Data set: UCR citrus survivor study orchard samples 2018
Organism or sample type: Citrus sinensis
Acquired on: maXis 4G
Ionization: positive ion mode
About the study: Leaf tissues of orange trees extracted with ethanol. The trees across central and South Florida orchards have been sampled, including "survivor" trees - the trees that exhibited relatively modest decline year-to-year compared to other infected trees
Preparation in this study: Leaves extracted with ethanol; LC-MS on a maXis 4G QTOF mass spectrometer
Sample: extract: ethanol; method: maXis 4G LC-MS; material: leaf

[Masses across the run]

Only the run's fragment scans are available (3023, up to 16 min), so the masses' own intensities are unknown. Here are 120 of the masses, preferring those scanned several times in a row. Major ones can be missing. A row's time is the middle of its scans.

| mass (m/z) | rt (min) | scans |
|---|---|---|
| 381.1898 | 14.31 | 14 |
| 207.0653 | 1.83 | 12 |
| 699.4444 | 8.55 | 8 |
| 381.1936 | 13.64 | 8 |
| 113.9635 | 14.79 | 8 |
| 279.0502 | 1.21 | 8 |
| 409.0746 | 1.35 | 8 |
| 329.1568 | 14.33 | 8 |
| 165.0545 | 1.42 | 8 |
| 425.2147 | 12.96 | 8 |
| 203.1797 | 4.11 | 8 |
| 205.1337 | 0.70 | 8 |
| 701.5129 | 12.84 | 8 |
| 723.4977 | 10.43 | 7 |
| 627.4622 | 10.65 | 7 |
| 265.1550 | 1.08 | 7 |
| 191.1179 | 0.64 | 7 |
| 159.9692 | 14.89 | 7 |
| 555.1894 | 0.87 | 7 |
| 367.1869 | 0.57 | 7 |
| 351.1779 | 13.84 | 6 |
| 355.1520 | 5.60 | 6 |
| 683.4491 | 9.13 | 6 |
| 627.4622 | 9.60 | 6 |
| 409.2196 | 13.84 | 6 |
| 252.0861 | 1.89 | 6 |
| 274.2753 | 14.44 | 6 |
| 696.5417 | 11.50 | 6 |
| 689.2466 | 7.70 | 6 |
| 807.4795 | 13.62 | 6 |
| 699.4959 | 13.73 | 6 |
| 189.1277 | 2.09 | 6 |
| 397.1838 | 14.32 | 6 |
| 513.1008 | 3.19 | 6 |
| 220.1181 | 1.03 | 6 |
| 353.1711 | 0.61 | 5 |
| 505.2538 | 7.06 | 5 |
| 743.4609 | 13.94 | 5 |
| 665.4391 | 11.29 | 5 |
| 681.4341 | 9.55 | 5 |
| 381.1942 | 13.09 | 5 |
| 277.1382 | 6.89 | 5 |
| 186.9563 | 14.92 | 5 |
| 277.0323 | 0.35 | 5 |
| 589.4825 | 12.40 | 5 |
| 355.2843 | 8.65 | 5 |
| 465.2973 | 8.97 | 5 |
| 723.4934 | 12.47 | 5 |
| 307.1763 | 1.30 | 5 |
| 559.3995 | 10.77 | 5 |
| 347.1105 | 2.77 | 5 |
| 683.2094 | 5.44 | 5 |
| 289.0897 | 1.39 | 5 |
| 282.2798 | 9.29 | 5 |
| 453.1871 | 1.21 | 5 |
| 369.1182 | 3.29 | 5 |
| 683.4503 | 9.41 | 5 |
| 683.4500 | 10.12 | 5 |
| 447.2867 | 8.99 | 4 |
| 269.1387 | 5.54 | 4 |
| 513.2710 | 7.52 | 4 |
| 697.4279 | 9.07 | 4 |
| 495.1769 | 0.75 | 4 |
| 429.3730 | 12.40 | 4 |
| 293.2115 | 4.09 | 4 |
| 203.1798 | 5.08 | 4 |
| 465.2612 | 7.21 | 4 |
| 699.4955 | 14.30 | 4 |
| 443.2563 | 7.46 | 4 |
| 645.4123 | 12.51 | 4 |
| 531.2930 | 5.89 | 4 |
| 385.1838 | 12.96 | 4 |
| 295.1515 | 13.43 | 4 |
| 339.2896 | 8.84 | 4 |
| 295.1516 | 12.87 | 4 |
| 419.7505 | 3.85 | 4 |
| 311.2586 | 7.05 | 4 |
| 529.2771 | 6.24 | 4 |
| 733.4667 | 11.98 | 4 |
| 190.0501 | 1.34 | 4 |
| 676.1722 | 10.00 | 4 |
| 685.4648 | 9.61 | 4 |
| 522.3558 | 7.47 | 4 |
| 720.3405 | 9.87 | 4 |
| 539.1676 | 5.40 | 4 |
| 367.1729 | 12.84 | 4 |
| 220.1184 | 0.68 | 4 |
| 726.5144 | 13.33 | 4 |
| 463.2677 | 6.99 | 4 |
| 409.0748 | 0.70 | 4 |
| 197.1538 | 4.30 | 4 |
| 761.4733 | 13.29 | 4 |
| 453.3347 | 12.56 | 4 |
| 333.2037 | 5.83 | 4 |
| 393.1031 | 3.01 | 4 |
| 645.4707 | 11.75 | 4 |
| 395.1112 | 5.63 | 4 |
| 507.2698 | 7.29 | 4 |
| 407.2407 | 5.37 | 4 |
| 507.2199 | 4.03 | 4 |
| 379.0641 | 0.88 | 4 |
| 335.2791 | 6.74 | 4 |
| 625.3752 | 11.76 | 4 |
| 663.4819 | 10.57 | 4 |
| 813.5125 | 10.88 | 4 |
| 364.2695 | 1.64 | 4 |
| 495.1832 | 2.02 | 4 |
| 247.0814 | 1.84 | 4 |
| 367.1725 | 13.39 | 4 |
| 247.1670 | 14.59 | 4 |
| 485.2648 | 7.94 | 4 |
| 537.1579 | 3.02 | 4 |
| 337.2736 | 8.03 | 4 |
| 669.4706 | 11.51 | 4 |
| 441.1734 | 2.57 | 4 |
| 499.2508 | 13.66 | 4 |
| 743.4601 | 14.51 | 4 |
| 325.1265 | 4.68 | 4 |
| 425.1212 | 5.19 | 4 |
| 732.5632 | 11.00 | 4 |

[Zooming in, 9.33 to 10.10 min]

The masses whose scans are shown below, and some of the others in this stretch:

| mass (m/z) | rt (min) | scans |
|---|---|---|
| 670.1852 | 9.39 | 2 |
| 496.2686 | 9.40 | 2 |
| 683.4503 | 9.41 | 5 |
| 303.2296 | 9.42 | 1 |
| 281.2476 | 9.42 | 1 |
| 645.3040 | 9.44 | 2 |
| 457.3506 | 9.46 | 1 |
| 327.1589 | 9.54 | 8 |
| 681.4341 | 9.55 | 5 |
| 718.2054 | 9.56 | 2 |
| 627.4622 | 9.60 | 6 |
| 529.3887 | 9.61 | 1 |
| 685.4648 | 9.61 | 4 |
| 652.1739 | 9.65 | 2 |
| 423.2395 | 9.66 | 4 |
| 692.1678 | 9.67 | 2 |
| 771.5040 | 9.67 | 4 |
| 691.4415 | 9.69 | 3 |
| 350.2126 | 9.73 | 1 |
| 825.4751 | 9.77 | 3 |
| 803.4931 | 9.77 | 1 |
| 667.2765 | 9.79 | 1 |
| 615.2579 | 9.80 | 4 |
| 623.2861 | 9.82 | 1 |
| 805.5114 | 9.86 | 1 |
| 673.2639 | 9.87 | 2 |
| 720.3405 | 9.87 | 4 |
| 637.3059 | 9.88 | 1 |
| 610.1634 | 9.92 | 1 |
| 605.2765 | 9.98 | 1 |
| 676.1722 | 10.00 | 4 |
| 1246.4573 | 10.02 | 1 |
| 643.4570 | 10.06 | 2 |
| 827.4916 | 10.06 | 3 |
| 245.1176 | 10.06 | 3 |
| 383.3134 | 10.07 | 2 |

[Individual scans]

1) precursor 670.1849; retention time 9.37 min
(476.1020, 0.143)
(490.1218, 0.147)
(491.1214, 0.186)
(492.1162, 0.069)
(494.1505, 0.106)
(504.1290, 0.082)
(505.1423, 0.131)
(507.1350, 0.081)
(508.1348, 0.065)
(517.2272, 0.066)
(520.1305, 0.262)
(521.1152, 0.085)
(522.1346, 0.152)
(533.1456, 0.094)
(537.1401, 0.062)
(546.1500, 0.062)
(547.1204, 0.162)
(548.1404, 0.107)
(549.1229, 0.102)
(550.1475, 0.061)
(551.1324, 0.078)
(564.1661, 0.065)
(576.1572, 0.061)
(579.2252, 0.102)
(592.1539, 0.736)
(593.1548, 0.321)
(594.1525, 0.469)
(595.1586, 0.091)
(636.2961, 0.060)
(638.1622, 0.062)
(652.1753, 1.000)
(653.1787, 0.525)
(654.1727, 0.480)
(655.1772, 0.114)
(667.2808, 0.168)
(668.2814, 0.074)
Best formula C36H24FN7O6 as [M+H]+; not identified further.
Peak assignments:
- 653.1787 C36H24FN7O5+•
- 652.1753 C36H23FN7O5+ (H2O lost)
- 550.1475 C28H20N7O6+ (C8H5F lost)
- 546.1500 C29H20N7O5+ (C7H5FO lost)
- 533.1456 C30H21N4O6+ (C6H4FN3 lost)

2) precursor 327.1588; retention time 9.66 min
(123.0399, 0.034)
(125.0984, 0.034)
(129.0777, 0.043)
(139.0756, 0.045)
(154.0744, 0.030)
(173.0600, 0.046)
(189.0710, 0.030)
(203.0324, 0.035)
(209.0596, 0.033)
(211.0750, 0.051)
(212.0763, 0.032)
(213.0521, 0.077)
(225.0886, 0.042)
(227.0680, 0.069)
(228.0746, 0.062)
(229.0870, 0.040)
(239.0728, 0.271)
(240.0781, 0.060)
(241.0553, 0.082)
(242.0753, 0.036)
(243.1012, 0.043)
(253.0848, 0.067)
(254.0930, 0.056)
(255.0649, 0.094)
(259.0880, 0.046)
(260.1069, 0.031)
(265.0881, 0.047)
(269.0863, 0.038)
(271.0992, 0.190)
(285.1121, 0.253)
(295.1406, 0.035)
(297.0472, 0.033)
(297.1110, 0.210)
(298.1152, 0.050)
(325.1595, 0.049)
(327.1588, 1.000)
Composition C20H23O4+; not identified further. A better scan would help confirm this.

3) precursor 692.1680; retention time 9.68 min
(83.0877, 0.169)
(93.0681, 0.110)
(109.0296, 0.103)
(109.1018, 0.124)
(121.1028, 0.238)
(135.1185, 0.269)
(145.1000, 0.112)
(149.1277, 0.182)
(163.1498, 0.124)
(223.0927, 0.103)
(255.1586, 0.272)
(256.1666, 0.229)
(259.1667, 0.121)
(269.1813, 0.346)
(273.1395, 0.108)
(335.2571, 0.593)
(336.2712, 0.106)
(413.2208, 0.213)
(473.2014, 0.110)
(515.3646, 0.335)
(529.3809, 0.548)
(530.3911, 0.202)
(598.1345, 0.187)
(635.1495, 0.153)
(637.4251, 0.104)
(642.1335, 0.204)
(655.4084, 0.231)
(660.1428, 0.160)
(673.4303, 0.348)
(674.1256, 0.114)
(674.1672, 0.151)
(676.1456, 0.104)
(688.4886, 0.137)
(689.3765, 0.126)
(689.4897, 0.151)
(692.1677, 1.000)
Losses from the precursor: CH4O to 660.1428. By mass alone: 109.1018 C8H13+.

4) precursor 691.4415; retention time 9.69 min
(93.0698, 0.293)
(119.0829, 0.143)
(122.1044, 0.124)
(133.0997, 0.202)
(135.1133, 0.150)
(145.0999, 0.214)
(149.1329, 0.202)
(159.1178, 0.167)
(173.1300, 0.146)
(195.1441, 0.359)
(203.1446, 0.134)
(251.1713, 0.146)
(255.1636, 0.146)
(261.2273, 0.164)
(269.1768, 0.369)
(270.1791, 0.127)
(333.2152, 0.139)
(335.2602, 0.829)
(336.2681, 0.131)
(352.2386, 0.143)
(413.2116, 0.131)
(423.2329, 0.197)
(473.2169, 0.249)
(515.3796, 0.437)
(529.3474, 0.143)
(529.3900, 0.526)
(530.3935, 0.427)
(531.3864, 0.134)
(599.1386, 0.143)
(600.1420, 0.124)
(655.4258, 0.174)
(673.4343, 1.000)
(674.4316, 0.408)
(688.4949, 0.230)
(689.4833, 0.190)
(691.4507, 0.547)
Losses from the precursor: C6H10O5 to 529.3900. By mass alone: 149.1329 C11H17+, 135.1133 C5H15N2O2+, 93.0698 C7H9+.

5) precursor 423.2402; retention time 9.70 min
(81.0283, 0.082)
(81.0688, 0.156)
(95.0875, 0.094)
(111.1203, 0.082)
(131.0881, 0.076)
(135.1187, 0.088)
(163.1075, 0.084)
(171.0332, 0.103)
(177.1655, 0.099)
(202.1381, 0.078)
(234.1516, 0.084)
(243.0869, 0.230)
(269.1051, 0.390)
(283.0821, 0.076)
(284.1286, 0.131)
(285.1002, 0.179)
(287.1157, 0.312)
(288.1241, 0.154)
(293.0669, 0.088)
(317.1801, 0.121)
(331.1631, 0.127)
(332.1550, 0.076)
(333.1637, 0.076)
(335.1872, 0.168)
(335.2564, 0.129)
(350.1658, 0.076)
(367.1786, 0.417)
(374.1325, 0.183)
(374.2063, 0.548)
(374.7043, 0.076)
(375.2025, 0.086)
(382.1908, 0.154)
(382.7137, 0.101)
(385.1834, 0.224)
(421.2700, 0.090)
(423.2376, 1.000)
Losses from the precursor: C4H8 to 367.1786. By mass alone: 163.1075 C6H15N2O3+.

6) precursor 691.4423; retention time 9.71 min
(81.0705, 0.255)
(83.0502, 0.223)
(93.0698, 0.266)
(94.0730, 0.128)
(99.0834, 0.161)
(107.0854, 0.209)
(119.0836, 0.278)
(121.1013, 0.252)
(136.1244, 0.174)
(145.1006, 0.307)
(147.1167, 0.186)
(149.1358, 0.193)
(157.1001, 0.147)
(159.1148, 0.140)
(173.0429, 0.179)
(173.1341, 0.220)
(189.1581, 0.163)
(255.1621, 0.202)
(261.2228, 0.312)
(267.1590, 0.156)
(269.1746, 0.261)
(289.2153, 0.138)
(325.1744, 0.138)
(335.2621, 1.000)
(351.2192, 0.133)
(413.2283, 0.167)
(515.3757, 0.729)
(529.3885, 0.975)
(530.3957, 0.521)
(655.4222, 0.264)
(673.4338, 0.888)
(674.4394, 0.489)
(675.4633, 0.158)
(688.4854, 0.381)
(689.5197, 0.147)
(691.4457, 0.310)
Best ion formula, uncertain: C39H63O10+. A better scan would help confirm this.

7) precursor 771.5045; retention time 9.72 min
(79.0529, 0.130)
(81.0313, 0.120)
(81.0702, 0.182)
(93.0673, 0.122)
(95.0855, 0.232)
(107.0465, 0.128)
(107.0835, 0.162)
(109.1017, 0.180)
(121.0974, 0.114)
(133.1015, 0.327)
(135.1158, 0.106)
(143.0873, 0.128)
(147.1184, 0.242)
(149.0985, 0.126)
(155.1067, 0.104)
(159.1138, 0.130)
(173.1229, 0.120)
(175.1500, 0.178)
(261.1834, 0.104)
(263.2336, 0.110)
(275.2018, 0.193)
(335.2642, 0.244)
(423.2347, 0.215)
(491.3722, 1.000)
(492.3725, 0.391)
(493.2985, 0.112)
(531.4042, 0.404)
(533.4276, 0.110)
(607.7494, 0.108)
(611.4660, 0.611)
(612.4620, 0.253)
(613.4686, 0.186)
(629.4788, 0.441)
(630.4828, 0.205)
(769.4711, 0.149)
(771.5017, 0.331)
Best ion formula, uncertain: C45H71O10+.

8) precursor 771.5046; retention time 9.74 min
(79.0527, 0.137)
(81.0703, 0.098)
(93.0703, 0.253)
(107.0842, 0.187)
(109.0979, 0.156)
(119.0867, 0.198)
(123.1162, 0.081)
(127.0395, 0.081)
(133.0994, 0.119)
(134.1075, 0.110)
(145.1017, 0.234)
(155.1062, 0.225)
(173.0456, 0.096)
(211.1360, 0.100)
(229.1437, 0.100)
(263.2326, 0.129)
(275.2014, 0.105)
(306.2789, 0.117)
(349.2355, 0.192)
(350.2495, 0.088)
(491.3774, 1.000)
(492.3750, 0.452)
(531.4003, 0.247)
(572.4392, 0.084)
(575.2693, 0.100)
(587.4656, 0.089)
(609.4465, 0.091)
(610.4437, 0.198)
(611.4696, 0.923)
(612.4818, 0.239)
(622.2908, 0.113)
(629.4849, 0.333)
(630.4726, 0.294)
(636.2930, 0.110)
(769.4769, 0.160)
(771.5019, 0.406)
By mass alone: 145.1017 C11H13+, 127.0395 C6H7O3+, 123.1162 C9H15+, 93.0703 C7H9+, 81.0703 C6H9+.

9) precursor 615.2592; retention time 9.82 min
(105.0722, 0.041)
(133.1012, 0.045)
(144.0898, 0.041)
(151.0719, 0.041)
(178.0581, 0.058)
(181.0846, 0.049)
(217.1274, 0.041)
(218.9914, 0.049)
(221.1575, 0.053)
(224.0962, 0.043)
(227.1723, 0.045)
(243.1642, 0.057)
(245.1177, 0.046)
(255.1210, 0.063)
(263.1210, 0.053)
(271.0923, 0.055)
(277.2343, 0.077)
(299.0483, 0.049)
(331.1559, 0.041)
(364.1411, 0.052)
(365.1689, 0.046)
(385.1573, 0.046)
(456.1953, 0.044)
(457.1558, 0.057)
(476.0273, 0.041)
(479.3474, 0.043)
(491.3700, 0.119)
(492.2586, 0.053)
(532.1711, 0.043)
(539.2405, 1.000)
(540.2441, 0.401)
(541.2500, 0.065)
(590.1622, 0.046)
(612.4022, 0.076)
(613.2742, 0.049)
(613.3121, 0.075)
Best ion formula, uncertain: C35H36N4NaO5+. Another ion of the same compound would help confirm this.
Peak assignments:
- 539.2405 C33H32N4NaO2+ (C2H4O3 lost)
- 456.1953 C32H26NO2+ (C3H10N3NaO3 lost)
- 364.1411 C22H19N3NaO+
- 331.1559 C20H19N4O+
- 245.1177 C15H17O3+
- 217.1274 C6H18N4NaO3+
- 178.0581 C6H9N3NaO2+
- 151.0719 C4H11N2O4+
- 133.1012 C10H13+

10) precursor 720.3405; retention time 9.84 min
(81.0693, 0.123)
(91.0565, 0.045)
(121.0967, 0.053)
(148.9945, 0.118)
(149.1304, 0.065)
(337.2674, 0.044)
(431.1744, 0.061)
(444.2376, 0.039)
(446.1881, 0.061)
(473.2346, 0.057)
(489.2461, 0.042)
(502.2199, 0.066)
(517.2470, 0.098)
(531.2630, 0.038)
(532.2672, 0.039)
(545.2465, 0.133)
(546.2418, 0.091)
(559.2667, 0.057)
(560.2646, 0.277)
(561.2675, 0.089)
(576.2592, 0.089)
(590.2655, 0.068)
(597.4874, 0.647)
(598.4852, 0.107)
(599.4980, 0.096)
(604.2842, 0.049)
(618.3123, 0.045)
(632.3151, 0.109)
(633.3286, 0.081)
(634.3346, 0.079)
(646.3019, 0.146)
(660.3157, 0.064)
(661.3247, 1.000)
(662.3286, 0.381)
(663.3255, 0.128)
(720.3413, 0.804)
By mass alone: 121.0967 C4H13N2O2+, 81.0693 C6H9+.

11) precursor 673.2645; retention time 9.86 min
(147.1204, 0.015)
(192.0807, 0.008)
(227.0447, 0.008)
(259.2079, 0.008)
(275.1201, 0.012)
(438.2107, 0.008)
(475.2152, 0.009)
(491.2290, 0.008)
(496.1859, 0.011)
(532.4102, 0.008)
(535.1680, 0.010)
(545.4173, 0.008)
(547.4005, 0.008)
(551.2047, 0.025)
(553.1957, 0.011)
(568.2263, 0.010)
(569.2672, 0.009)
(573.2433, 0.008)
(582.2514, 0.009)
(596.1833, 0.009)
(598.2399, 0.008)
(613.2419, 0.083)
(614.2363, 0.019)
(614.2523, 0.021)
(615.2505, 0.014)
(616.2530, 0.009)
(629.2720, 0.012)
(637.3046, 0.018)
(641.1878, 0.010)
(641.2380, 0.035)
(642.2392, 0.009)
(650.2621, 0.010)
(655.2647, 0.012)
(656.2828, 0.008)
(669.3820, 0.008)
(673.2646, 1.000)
Best ion formula, uncertain: C36H42NaO11+. A better scan would help confirm this.
Peak assignments:
- 673.2646 C36H42NaO11+ (precursor)
- 641.2380 C35H38NaO10+ (CH4O lost)
- 629.2720 C35H42NaO9+ (CO2 lost)
- 614.2523 C36H38O9+•
- 573.2433 C32H38NaO8+ (C4H4O3 lost)
- 568.2263 C29H37NaO10+•
- 496.1859 C29H29NaO6+•
- 491.2290 C26H35O9+ (C10H7NaO2 lost)

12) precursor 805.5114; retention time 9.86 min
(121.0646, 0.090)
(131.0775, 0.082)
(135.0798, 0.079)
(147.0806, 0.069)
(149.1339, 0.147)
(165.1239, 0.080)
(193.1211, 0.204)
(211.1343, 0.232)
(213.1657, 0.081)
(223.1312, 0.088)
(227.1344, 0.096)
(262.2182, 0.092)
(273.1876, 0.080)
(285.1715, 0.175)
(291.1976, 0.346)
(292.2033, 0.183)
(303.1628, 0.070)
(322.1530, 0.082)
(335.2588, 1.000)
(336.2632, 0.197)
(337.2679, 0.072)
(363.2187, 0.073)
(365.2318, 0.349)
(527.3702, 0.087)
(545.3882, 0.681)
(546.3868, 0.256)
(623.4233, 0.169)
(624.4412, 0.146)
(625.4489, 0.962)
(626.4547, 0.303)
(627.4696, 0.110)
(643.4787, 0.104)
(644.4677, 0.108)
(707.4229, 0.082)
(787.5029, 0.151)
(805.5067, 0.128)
Losses from the precursor: C6H12O6 to 625.4489. By mass alone: 121.0646 C8H9O+.

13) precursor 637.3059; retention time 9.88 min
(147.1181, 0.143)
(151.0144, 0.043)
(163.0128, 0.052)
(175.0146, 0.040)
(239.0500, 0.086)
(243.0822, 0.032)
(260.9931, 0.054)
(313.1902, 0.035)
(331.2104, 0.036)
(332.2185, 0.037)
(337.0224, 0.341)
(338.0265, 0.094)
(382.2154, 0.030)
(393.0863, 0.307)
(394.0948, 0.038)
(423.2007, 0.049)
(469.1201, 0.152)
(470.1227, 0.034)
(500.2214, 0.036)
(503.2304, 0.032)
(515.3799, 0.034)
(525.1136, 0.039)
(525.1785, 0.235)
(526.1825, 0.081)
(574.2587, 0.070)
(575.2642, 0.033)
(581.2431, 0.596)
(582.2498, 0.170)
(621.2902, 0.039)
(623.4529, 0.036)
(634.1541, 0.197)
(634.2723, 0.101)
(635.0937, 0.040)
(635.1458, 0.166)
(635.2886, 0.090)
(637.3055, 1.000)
Best ion formula, uncertain: C33H51O8P2+.
Peak assignments:
- 637.3055 C33H51O8P2+ (precursor)
- 582.2498 C29H44O8P2+•
- 581.2431 C29H43O8P2+ (C4H8 lost)
- 574.2587 C31H44O6P2+•
- 525.1785 C25H35O8P2+ (C8H16 lost)
- 503.2304 C24H41O7P2+ (C9H10O lost)
- 393.0863 C15H23O8P2+
- 337.0224 C11H15O8P2+
- 260.9931 C5H11O8P2+
- 175.0146 C6H8O4P+
- 151.0144 C4H8O4P+
Candidates for C33H50O8P2 [M+H]+, with the chance of each:
- CC(C)(C)c1ccc(OP2(=O)OCC3(CO2)COP(=O)(Oc2ccc(C(C)(C)C)cc2C(C)(C)C)OC3)c(C(C)(C)C)c1 47%
- something else 53%

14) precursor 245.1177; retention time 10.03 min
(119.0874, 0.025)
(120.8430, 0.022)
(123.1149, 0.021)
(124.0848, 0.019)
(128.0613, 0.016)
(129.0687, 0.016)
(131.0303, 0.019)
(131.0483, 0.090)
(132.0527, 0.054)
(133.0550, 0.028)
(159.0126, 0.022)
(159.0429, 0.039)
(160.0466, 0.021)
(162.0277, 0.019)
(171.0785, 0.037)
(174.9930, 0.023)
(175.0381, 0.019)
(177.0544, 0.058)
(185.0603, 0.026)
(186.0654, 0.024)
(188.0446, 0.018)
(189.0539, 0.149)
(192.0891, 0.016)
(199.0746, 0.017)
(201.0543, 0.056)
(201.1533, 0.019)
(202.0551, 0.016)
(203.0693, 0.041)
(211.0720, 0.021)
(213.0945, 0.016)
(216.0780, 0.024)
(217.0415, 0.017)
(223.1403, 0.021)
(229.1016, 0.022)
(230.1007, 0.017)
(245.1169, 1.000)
C15H17O3+; most likely C15H16O3 as [M+H]+. No structure assigned.

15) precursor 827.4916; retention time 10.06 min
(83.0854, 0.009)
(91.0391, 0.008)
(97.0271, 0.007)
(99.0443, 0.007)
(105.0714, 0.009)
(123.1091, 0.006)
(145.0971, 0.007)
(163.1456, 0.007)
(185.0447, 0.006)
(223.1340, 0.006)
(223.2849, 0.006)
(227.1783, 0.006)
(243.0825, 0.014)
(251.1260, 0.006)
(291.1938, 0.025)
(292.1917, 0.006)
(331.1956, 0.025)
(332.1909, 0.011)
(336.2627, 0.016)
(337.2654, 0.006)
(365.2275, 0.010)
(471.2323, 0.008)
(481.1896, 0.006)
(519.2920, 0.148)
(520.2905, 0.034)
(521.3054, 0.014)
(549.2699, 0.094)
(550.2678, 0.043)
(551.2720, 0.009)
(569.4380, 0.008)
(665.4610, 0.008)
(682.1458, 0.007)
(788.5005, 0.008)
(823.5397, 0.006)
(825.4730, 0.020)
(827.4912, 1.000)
By mass alone: 99.0443 C5H7O2+, 91.0391 C3H7O3+, 83.0854 C6H11+.

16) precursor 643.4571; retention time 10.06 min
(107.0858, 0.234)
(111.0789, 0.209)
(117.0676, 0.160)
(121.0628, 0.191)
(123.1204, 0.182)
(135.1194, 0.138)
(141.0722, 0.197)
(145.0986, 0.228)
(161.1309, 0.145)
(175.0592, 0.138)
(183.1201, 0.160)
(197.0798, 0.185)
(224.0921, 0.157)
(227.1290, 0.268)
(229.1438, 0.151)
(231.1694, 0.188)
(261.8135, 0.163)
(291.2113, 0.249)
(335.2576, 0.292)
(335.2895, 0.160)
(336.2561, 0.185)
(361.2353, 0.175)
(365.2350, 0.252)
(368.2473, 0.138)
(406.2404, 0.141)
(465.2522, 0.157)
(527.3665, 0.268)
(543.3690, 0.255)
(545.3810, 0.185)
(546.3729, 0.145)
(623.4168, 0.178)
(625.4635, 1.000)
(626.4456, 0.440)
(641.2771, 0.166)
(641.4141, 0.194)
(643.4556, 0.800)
Best ion formula, uncertain: C39H63O7+. A better scan would help confirm this. Some main peaks are unassigned, so the spectrum may be mixed.

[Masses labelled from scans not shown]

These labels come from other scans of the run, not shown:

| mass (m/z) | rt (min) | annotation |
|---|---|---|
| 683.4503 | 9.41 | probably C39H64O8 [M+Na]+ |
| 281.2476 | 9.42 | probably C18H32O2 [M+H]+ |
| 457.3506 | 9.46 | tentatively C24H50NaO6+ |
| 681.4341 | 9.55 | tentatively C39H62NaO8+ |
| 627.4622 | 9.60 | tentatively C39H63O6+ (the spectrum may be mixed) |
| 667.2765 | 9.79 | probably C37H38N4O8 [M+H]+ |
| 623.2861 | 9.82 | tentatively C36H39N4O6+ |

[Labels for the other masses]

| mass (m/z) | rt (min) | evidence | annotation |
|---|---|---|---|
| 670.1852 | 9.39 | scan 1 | probably C36H24FN7O6 [M+H]+ |
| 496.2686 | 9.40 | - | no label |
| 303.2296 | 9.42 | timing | probably [M+Na]+ of the molecule that gives 281.2476 (C18H32O2) |
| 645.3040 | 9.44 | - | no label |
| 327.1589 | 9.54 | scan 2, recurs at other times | probably C20H23O4+ (perhaps background, or a peak's tail) |
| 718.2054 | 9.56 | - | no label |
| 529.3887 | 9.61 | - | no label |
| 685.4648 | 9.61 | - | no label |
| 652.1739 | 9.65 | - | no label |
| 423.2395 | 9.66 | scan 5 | no label |
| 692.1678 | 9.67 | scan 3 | no label |
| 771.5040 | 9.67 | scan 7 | tentatively C45H71O10+ |
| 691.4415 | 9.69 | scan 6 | tentatively C39H63O10+ |
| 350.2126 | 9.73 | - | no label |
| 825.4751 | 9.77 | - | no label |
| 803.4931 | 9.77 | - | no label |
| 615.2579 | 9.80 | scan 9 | tentatively C35H36N4NaO5+ |
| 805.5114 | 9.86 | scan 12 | no label |
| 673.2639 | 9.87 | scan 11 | tentatively C36H42NaO11+ |
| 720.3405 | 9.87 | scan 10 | no label |
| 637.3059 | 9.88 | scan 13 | tentatively C33H51O8P2+ |
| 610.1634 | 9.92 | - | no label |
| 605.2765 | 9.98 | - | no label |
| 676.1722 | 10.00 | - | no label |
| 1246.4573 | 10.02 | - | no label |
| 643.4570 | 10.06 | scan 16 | tentatively C39H63O7+ (the spectrum may be mixed) |
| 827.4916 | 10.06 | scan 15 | no label |
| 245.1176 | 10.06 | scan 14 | probably C15H16O3 [M+H]+ |
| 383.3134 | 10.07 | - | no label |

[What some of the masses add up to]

- At 9.42 min, 2 masses probably come from one molecule, C18H32O2: 281.2476 [M+H]+ and 303.2296 [M+Na]+.